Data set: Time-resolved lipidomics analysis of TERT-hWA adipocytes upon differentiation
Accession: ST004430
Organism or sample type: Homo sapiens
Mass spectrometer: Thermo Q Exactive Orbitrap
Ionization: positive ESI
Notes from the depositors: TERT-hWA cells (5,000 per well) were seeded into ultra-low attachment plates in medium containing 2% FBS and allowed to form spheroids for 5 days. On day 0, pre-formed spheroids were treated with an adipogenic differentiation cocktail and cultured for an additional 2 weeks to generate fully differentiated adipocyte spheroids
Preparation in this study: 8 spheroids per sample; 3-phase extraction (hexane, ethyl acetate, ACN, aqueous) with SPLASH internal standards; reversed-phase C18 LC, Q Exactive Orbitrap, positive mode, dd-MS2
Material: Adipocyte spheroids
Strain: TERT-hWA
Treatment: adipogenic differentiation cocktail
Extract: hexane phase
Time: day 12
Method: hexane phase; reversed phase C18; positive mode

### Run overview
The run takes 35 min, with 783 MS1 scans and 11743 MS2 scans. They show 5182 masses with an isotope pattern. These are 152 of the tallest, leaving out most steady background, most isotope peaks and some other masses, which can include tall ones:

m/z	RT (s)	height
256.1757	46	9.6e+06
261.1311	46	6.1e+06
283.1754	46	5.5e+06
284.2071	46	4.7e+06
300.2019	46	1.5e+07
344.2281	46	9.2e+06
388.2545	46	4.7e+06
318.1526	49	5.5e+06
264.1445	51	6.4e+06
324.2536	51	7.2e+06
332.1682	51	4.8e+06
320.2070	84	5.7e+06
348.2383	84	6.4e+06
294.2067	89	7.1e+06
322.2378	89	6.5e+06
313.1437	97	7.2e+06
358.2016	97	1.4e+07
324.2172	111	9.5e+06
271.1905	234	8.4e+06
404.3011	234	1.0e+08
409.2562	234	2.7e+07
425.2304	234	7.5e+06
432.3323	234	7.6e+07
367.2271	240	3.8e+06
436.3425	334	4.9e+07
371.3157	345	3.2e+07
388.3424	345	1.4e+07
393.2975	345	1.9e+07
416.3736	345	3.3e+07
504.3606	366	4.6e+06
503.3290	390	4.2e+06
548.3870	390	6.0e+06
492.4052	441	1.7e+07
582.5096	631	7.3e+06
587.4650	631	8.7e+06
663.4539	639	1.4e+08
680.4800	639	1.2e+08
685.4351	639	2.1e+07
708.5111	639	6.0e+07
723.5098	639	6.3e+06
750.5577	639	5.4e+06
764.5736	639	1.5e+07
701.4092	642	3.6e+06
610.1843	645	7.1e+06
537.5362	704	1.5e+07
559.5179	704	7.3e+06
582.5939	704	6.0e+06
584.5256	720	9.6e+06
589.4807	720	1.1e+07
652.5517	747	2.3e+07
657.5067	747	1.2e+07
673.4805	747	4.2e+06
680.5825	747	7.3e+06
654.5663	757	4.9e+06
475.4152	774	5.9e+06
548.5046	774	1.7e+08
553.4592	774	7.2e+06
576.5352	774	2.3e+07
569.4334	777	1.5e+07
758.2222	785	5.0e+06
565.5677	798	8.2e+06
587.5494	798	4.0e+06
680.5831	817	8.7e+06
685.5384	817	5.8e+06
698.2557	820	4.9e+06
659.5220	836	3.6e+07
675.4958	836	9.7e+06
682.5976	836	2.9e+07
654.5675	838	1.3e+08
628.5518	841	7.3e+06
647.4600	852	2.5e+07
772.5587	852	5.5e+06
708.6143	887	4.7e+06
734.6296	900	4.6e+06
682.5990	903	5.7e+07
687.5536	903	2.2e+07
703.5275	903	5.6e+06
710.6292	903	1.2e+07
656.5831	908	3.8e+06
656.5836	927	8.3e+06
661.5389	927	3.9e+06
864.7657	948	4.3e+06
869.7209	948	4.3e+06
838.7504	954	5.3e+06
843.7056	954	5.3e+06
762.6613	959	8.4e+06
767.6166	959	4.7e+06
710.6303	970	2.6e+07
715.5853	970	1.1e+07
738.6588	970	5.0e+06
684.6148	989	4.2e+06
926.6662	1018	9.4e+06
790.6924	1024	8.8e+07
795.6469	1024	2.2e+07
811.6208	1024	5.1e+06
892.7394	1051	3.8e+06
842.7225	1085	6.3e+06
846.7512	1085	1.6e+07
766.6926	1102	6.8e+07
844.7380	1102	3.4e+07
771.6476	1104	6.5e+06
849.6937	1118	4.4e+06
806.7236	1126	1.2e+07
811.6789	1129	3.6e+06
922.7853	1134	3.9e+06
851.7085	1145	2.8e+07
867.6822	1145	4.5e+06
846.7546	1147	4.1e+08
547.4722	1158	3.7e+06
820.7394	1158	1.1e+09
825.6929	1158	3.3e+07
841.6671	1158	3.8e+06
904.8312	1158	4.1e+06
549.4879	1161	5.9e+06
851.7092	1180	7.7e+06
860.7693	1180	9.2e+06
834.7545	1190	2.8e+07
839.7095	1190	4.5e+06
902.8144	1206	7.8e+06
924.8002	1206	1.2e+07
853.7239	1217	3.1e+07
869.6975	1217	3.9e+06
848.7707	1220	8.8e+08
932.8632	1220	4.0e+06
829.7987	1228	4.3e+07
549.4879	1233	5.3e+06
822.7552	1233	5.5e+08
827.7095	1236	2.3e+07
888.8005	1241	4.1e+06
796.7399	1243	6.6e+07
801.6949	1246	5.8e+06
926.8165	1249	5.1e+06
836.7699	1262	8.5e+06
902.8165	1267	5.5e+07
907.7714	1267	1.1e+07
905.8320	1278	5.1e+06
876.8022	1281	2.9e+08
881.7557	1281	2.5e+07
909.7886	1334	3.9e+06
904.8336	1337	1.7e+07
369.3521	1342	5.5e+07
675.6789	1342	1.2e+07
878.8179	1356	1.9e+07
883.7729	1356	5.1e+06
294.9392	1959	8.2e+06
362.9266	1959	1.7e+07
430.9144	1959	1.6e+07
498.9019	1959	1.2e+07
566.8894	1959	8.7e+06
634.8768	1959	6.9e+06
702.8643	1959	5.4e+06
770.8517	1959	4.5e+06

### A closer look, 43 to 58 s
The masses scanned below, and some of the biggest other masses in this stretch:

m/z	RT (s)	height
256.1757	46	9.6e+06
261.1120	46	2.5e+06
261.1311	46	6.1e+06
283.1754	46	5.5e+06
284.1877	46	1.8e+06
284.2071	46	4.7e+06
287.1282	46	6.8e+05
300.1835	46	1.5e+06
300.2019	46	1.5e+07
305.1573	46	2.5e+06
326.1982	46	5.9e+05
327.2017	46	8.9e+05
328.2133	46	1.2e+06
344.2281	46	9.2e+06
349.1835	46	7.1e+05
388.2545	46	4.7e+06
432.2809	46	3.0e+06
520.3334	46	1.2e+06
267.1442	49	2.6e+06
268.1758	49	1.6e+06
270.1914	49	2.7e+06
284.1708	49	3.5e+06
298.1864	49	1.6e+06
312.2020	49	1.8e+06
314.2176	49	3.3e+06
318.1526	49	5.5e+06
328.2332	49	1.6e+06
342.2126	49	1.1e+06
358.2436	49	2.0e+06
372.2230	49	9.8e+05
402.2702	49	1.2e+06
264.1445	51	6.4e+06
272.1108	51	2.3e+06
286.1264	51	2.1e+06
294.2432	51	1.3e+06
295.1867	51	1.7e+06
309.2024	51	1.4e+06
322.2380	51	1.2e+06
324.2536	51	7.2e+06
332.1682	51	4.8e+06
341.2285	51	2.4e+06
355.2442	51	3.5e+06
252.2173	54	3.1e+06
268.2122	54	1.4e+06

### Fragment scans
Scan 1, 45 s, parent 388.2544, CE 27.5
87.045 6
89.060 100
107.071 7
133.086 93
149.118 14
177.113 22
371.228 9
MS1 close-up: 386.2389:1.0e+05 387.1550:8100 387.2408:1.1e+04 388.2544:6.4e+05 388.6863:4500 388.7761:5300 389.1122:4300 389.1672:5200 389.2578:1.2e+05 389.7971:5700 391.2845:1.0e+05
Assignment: Likely Octaethylene glycol, OCCOCCOCCOCCOCCOCCOCCOCCO (C16H34O9, [M+NH4]+). Estimated probability 0.89.
Chance of each structure for C16H34O9 [M+NH4]+:
- Octaethylene glycol, OCCOCCOCCOCCOCCOCCOCCOCCO (0.89)
- other (0.11)
Peak assignments:
- 87.045 C4H7O2+
- 89.060 C4H9O2+ (piece *CCOCCO)
- 107.071 C4H11O3+ (piece *OCCOCCO)
- 133.086 C6H13O3+ (piece *CCOCCOCCO)
- 149.118 C7H17O3+
- 177.113 C8H17O4+ (piece *CCOCCOCCOCCO)
- 371.228 C16H35O9+ loss of NH3

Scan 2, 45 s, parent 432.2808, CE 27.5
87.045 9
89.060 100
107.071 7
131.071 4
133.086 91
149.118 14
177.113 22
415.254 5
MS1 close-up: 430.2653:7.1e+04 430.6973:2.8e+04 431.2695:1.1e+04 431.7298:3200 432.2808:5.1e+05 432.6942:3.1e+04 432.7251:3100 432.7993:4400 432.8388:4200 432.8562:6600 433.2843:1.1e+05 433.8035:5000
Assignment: Likely Nonaethylene glycol, OCCOCCOCCOCCOCCOCCOCCOCCOCCO (C18H38O10, [M+NH4]+). Estimated probability 0.86.
Chance of each structure for C18H38O10 [M+NH4]+:
- Nonaethylene glycol, OCCOCCOCCOCCOCCOCCOCCOCCOCCO (0.86)
- other (0.14)
Peak assignments:
- 87.045 C4H7O2+
- 89.060 C4H9O2+ (piece *CCOCCO)
- 107.071 C4H11O3+ (piece *OCCOCCO)
- 131.071 C6H11O3+
- 133.086 C6H13O3+ (piece *CCOCCOCCO)
- 149.118 C7H17O3+
- 177.113 C8H17O4+ (piece *CCOCCOCCOCCO)
- 415.254 C18H39O10+ loss of NH3

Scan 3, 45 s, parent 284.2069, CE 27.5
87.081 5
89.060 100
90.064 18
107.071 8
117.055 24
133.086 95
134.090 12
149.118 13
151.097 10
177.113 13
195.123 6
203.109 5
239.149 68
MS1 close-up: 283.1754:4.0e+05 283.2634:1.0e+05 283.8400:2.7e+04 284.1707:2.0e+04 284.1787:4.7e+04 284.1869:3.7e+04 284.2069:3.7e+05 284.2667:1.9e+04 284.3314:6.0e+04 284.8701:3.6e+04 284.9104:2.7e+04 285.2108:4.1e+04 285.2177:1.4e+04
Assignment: Ion C12H30NO6+, likely [M+NH4]+ of C12H26O6; structure open. Estimated probability 0.79.
Peak assignments:
- 87.081 C5H11O+
- 89.060 C4H9O2+
- 107.071 C4H11O3+
- 117.055 C5H9O3+
- 133.086 C6H13O3+
- 149.118 C7H17O3+
- 151.097 C6H15O4+
- 195.123 C8H19O5+ loss of C4H11NO
- 239.149 C10H23O6+ loss of C2H7N

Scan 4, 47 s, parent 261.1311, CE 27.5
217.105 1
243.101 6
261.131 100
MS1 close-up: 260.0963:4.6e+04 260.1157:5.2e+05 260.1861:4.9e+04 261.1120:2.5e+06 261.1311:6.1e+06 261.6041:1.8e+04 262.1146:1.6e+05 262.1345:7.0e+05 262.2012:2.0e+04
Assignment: Tentative composition C10H22NaO6+.

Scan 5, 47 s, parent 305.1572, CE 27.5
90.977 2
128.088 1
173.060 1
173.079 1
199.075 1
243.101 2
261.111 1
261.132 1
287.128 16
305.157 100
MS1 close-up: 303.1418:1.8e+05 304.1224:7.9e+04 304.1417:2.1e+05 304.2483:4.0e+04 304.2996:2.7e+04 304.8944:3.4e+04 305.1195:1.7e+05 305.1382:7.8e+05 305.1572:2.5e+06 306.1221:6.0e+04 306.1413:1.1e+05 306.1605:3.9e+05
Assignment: Composition C12H26NaO7+; not identified further.

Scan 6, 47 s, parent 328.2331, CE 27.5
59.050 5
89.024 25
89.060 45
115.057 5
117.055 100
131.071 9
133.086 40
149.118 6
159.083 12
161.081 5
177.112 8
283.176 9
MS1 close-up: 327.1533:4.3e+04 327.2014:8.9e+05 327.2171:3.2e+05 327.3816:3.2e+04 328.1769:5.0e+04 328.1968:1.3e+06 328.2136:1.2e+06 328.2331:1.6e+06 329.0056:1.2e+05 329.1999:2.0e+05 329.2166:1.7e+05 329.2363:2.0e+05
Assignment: Tentative composition C14H34NO7+. Estimated probability 0.59. The spectrum may be mixed.
Peak assignments:
- 59.050 C3H7O+
- 89.024 C3H5O3+
- 89.060 C4H9O2+
- 117.055 C5H9O3+
- 131.071 C6H11O3+
- 133.086 C6H13O3+
- 149.118 C7H17O3+
- 161.081 C7H13O4+
- 177.112 C8H17O4+
- 283.176 C12H27O7+ loss of C2H7N

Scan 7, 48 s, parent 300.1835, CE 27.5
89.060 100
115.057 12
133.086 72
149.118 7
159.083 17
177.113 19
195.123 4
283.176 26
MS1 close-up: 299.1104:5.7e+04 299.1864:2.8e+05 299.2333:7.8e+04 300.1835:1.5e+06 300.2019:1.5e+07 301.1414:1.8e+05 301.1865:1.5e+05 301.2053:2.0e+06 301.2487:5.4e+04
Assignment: Ion C12H28NO7+, likely [M+NH4]+ of C12H24O7; structure open. What was isolated is the M+2 isotope of that ion. Estimated probability 0.89. The spectrum may be mixed.

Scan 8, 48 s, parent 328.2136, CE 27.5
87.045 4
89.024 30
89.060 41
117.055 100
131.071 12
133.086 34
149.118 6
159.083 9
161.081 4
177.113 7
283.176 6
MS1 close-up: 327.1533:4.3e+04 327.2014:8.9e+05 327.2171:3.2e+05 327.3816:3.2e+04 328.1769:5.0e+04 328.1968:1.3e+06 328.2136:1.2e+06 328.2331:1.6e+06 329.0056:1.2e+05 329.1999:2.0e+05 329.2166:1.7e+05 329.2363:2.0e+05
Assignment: Tentative composition C17H30NO5+. The call may need more than this one scan. Estimated probability 0.59. The spectrum may be mixed.
Peak assignments:
- 87.045 C4H7O2+
- 89.024 C3H5O3+
- 117.055 C5H9O3+
- 131.071 C6H11O3+
- 149.118 C7H17O3+
- 161.081 C7H13O4+

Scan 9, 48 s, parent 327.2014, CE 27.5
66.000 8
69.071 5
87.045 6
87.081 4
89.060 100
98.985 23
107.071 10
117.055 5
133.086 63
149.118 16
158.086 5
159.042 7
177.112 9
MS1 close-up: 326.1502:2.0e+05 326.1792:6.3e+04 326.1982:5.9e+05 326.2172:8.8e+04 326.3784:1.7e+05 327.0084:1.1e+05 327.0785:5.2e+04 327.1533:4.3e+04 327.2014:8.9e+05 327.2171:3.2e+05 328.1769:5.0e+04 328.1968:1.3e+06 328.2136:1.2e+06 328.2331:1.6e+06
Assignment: C14H30O8, seen as [M+H]+; assigned to heptaethylene glycol, OCCOCCOCCOCCOCCOCCOCCO. Estimated probability 0.92. Likely class: Organooxygen compounds.
Chance of each structure for C14H30O8 [M+H]+:
- heptaethylene glycol, OCCOCCOCCOCCOCCOCCOCCO (0.92)
- other (0.08)
Peak assignments:
- 69.071 C5H9+
- 87.045 C4H7O2+
- 87.081 C5H11O+
- 89.060 C4H9O2+ (piece *CCOCCO)
- 107.071 C4H11O3+ (piece *OCCOCCO)
- 117.055 C5H9O3+
- 133.086 C6H13O3+ (piece *CCOCCOCCO)
- 149.118 C7H17O3+
- 177.112 C8H17O4+ (piece *CCOCCOCCOCCO)

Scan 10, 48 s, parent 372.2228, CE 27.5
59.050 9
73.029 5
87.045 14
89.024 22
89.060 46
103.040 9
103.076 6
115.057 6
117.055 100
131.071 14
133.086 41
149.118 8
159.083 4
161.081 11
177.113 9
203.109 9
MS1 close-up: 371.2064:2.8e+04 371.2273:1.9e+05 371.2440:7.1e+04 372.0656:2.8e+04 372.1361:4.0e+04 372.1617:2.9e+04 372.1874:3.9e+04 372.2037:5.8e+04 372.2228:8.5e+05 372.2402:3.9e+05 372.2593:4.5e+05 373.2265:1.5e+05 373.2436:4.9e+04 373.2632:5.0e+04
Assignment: Likely COC(=O)COCCOCCOCCOCCOCCOCCO (C15H30O9, [M+NH4]+). Estimated probability 0.70. The spectrum may be mixed.
Chance of each structure for C15H30O9 [M+NH4]+:
- COC(=O)COCCOCCOCCOCCOCCOCCO (0.70)
- O=C(O)CCOCCOCCOCCOCCOCCOCCO (0.05)
- other (0.25)
Peak assignments:
- 59.050 C3H7O+
- 73.029 C3H5O2+
- 87.045 C4H7O2+
- 89.024 C3H5O3+
- 89.060 C4H9O2+ (piece *CCOCCO)
- 103.040 C4H7O3+
- 103.076 C5H11O2+
- 117.055 C5H9O3+
- 131.071 C6H11O3+
- 133.086 C6H13O3+ (piece *CCOCCOCCO)
- 149.118 C7H17O3+
- 161.081 C7H13O4+
- 177.113 C8H17O4+ (piece *CCOCCOCCOCCO)

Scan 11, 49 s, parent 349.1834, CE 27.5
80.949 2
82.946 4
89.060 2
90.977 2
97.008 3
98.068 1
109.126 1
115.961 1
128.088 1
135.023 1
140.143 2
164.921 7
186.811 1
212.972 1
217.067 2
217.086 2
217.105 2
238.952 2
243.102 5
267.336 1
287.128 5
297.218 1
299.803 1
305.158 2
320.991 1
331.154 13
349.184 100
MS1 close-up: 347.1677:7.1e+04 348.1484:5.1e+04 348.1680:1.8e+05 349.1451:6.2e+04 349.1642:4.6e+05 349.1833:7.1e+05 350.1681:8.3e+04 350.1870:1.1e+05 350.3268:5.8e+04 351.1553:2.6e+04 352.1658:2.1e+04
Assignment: Elutes with scan 9, and the two masses fit one molecule, C14H30O8, as [M+H]+ there and [M+Na]+ here. So this ion is probably C14H30NaO8+.

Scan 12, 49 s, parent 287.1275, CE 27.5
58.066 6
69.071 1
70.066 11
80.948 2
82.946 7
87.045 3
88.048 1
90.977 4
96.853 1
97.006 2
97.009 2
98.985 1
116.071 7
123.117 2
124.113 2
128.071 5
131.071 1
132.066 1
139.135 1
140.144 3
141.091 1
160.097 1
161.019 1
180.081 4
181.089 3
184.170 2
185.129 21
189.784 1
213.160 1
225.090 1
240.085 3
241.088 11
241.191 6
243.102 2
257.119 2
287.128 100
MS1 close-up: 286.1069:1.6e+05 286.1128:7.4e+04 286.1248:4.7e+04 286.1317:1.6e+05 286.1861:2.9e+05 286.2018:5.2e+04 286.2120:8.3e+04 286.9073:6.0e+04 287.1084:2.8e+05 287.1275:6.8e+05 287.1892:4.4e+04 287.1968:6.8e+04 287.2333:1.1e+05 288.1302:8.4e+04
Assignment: Small ions: 140.144 C9H18N+, 124.113 C8H14N+, 123.117 C9H15+, 116.071 C5H10NO2+, 87.045 C4H7O2+, 70.066 C4H8N+, 69.071 C5H9+, 58.066 C3H8N+. Commonly read as 70.066 (proline immonium), though other structures fit. Candidate ion formulas, none certain: C11H20N4O3P+, score 0.16. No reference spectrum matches.

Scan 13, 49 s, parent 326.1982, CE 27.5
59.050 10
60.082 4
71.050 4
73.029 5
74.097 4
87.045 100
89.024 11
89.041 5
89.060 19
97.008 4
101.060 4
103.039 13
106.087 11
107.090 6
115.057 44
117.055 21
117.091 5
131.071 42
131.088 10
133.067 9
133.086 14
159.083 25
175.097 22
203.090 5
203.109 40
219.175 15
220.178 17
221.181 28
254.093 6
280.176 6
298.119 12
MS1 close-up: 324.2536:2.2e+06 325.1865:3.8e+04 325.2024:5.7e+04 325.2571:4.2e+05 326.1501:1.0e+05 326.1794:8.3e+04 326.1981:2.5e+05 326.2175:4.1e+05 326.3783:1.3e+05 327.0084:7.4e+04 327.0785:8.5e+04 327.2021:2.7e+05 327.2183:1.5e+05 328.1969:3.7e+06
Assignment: Small ions: 117.055 C5H9O3+, 106.087 C4H12NO2+, 103.039 C4H7O3+, 89.060 C4H9O2+, 89.024 C3H5O3+, 87.045 C4H7O2+, 73.029 C3H5O2+, 59.050 C3H7O+. Commonly read as 89.060 (polyethylene glycol unit), though other structures fit. Formula: undetermined. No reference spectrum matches. The spectrum may be mixed.

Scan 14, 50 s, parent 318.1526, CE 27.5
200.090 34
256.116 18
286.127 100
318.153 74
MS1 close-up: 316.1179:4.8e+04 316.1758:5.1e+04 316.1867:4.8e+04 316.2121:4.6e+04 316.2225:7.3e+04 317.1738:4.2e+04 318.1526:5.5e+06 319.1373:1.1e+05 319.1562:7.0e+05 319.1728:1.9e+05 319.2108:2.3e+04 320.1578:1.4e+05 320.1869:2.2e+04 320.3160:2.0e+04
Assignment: Mass differences fit CH4O to 286.127. Candidate ion formulas, none certain: C12H25NNaO7+, score 0.52. The first would be C12H25NO7 as [M+Na]+. Assuming C12H25NNaO7+: fragment formulas: 286.127 C11H21NNaO6+, 256.116 C10H19NNaO5+, 200.090 C7H15NNaO4+. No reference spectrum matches.

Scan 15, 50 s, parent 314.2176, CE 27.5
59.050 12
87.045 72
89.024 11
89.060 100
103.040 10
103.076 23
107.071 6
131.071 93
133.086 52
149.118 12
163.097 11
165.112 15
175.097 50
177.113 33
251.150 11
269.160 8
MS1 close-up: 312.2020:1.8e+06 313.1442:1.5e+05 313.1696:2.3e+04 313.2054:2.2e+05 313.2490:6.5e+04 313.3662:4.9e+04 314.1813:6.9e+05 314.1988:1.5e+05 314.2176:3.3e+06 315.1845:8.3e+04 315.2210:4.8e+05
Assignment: Ion C13H32NO7+, likely [M+NH4]+ of C13H28O7; structure open. Estimated probability 0.74.
Peak assignments:
- 59.050 C3H7O+
- 87.045 C4H7O2+
- 89.024 C3H5O3+
- 89.060 C4H9O2+
- 103.040 C4H7O3+
- 103.076 C5H11O2+
- 107.071 C4H11O3+
- 131.071 C6H11O3+
- 133.086 C6H13O3+
- 149.118 C7H17O3+
- 163.097 C7H15O4+
- 165.112 C7H17O4+
- 251.150 C11H23O6+
- 269.160 C11H25O7+ loss of C2H7N

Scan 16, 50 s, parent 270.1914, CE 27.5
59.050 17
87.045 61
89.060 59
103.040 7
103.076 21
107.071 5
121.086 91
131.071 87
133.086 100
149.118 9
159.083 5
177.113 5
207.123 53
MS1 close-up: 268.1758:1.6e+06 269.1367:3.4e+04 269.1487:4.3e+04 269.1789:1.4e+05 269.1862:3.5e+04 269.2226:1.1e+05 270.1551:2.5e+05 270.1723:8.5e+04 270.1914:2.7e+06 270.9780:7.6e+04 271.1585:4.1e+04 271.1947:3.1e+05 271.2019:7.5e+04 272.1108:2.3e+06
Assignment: Ion C11H28NO6+, likely [M+NH4]+ of C11H24O6; structure open. Estimated probability 0.89.
Peak assignments:
- 59.050 C3H7O+
- 87.045 C4H7O2+
- 89.060 C4H9O2+
- 103.040 C4H7O3+
- 103.076 C5H11O2+
- 107.071 C4H11O3+
- 121.086 C5H13O3+
- 131.071 C6H11O3+
- 133.086 C6H13O3+
- 149.118 C7H17O3+
- 177.113 C8H17O4+
- 207.123 C9H19O5+

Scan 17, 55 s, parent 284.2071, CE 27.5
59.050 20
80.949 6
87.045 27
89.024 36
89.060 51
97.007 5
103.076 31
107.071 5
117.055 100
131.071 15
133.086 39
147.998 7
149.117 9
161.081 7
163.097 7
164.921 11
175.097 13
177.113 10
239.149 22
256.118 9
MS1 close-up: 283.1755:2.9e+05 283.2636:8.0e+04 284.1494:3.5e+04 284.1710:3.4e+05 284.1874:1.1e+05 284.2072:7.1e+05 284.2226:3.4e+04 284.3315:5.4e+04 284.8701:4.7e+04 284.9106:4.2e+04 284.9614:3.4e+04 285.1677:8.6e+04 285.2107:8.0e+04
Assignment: Ion C12H30NO6+, likely [M+NH4]+ of C12H26O6; structure open. Estimated probability 0.74.
Peak assignments:
- 59.050 C3H7O+
- 87.045 C4H7O2+
- 89.024 C3H5O3+
- 89.060 C4H9O2+
- 103.076 C5H11O2+
- 107.071 C4H11O3+
- 117.055 C5H9O3+
- 131.071 C6H11O3+
- 133.086 C6H13O3+
- 149.117 C7H17O3+
- 239.149 C10H23O6+ loss of C2H7N

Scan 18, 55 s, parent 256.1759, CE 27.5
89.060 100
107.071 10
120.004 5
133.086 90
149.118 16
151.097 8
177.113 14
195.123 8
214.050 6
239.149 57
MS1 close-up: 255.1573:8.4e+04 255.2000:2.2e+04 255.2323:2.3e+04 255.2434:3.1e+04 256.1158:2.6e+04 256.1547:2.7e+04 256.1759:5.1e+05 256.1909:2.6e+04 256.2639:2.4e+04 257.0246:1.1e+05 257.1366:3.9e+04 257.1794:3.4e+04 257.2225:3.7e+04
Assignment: Likely pentaethylene glycol, OCCOCCOCCOCCOCCO (C10H22O6, [M+NH4]+). Estimated probability 0.89. Likely class: Organooxygen compounds.
Chance of each structure for C10H22O6 [M+NH4]+:
- pentaethylene glycol, OCCOCCOCCOCCOCCO (0.89)
- other (0.11)
Peak assignments:
- 89.060 C4H9O2+ (piece *CCOCCO)
- 107.071 C4H11O3+ (piece *OCCOCCO)
- 133.086 C6H13O3+ (piece *CCOCCOCCO)
- 149.118 C7H17O3+
- 151.097 C6H15O4+ (piece *OCCOCCOCCO)
- 177.113 C8H17O4+ (piece *CCOCCOCCOCCO)
- 195.123 C8H19O5+ (piece *OCCOCCOCCOCCO)
- 239.149 C10H23O6+ loss of NH3

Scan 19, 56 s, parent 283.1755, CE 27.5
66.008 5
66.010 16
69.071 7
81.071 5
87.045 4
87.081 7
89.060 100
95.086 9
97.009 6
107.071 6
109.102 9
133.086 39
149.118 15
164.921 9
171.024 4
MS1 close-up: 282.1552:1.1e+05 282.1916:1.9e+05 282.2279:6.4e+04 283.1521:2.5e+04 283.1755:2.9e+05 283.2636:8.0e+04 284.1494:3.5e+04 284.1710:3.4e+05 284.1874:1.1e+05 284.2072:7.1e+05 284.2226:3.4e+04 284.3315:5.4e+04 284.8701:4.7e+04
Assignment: Appears at about the same time as scan 5, and the two masses fit one molecule, C12H26O7, as [M+Na]+ there and [M+H]+ here. Likely Hexaethylene glycol, OCCOCCOCCOCCOCCOCCO (C12H26O7, [M+H]+). Estimated probability 0.78.
Chance of each structure for C12H26O7 [M+H]+:
- Hexaethylene glycol, OCCOCCOCCOCCOCCOCCO (0.78)
- other (0.22)
Peak assignments:
- 66.010 C4H2O+•
- 69.071 C5H9+
- 81.071 C6H9+
- 87.045 C4H7O2+
- 87.081 C5H11O+
- 89.060 C4H9O2+ (piece *CCOCCO)
- 95.086 C7H11+
- 107.071 C4H11O3+ (piece *OCCOCCO)
- 109.102 C8H13+
- 133.086 C6H13O3+ (piece *CCOCCOCCO)
- 149.118 C7H17O3+

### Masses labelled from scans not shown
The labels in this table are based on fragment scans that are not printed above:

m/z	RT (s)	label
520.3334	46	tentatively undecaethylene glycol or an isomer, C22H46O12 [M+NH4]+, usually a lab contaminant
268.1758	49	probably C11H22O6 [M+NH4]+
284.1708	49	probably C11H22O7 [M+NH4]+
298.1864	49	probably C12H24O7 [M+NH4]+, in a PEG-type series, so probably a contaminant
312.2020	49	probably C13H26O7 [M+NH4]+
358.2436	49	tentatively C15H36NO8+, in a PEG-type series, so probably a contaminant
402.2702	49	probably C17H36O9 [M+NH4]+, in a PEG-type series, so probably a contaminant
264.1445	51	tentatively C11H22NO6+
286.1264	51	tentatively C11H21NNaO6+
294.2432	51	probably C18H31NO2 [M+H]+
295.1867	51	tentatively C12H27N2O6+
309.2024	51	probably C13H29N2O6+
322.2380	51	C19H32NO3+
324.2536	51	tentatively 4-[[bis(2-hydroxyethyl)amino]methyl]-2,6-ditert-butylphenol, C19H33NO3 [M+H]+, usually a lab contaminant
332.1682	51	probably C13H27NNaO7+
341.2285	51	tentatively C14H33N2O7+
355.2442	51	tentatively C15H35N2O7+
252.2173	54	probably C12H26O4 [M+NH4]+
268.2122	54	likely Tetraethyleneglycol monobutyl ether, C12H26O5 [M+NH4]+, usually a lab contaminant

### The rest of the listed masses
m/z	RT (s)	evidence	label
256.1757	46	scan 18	likely pentaethylene glycol, C10H22O6 [M+NH4]+, usually a lab contaminant
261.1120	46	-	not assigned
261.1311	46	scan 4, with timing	probably [M+Na]+ of the molecule that gives 256.1757 (likely pentaethylene glycol), usually a lab contaminant
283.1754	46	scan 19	likely Hexaethylene glycol, C12H26O7 [M+H]+, usually a lab contaminant
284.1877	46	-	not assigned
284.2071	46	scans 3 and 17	probably C12H26O6 [M+NH4]+
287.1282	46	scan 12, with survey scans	probably an isotope peak of 286.1264
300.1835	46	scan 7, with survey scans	probably an isotope peak of 298.1864
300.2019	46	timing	probably [M+NH4]+ of the molecule that gives 283.1754 (likely Hexaethylene glycol), usually a lab contaminant
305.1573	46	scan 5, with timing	probably [M+Na]+ of the molecule that gives 283.1754 (likely Hexaethylene glycol), usually a lab contaminant
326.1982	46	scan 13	not assigned
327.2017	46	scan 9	heptaethylene glycol, C14H30O8 [M+H]+, usually a lab contaminant
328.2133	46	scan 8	tentatively C17H30NO5+ (the spectrum may be mixed)
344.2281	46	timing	probably [M+NH4]+ of the molecule that gives 327.2017 (heptaethylene glycol), usually a lab contaminant
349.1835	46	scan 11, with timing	probably [M+Na]+ of the molecule that gives 327.2017 (heptaethylene glycol), usually a lab contaminant
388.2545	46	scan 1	likely Octaethylene glycol, C16H34O9 [M+NH4]+, usually a lab contaminant
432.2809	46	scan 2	likely Nonaethylene glycol, C18H38O10 [M+NH4]+, usually a lab contaminant
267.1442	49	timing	probably [M+H]+ of the molecule that gives 284.1708 (C11H22O7)
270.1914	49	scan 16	probably C11H24O6 [M+NH4]+, in a PEG-type series, so probably a contaminant
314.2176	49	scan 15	probably C13H28O7 [M+NH4]+, in a PEG-type series, so probably a contaminant
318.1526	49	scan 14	not assigned
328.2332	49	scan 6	tentatively C14H34NO7+ (the spectrum may be mixed)
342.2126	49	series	likely a PEG-type polymer or detergent, one of a series 44.026 Da apart in neutral mass
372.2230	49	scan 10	likely COC(=O)COCCOCCOCCOCCOCCOCCO, C15H30O9 [M+NH4]+ (the spectrum may be mixed), usually a lab contaminant
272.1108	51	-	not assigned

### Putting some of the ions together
- At 46 s, 2 masses probably come from one molecule, likely pentaethylene glycol (C10H22O6), usually a lab contaminant: 256.1757 [M+NH4]+ and 261.1311 [M+Na]+.
- At 46 s, 3 masses probably come from one molecule, likely Hexaethylene glycol (C12H26O7), usually a lab contaminant: 283.1754 [M+H]+, 305.1573 [M+Na]+ and 300.2019 [M+NH4]+.
- At 46 s, 3 masses probably come from one molecule, heptaethylene glycol (C14H30O8), usually a lab contaminant: 327.2017 [M+H]+, 349.1835 [M+Na]+ and 344.2281 [M+NH4]+.
- At 49 s, 2 masses probably come from one molecule, C11H22O7: 284.1708 [M+NH4]+ and 267.1442 [M+H]+.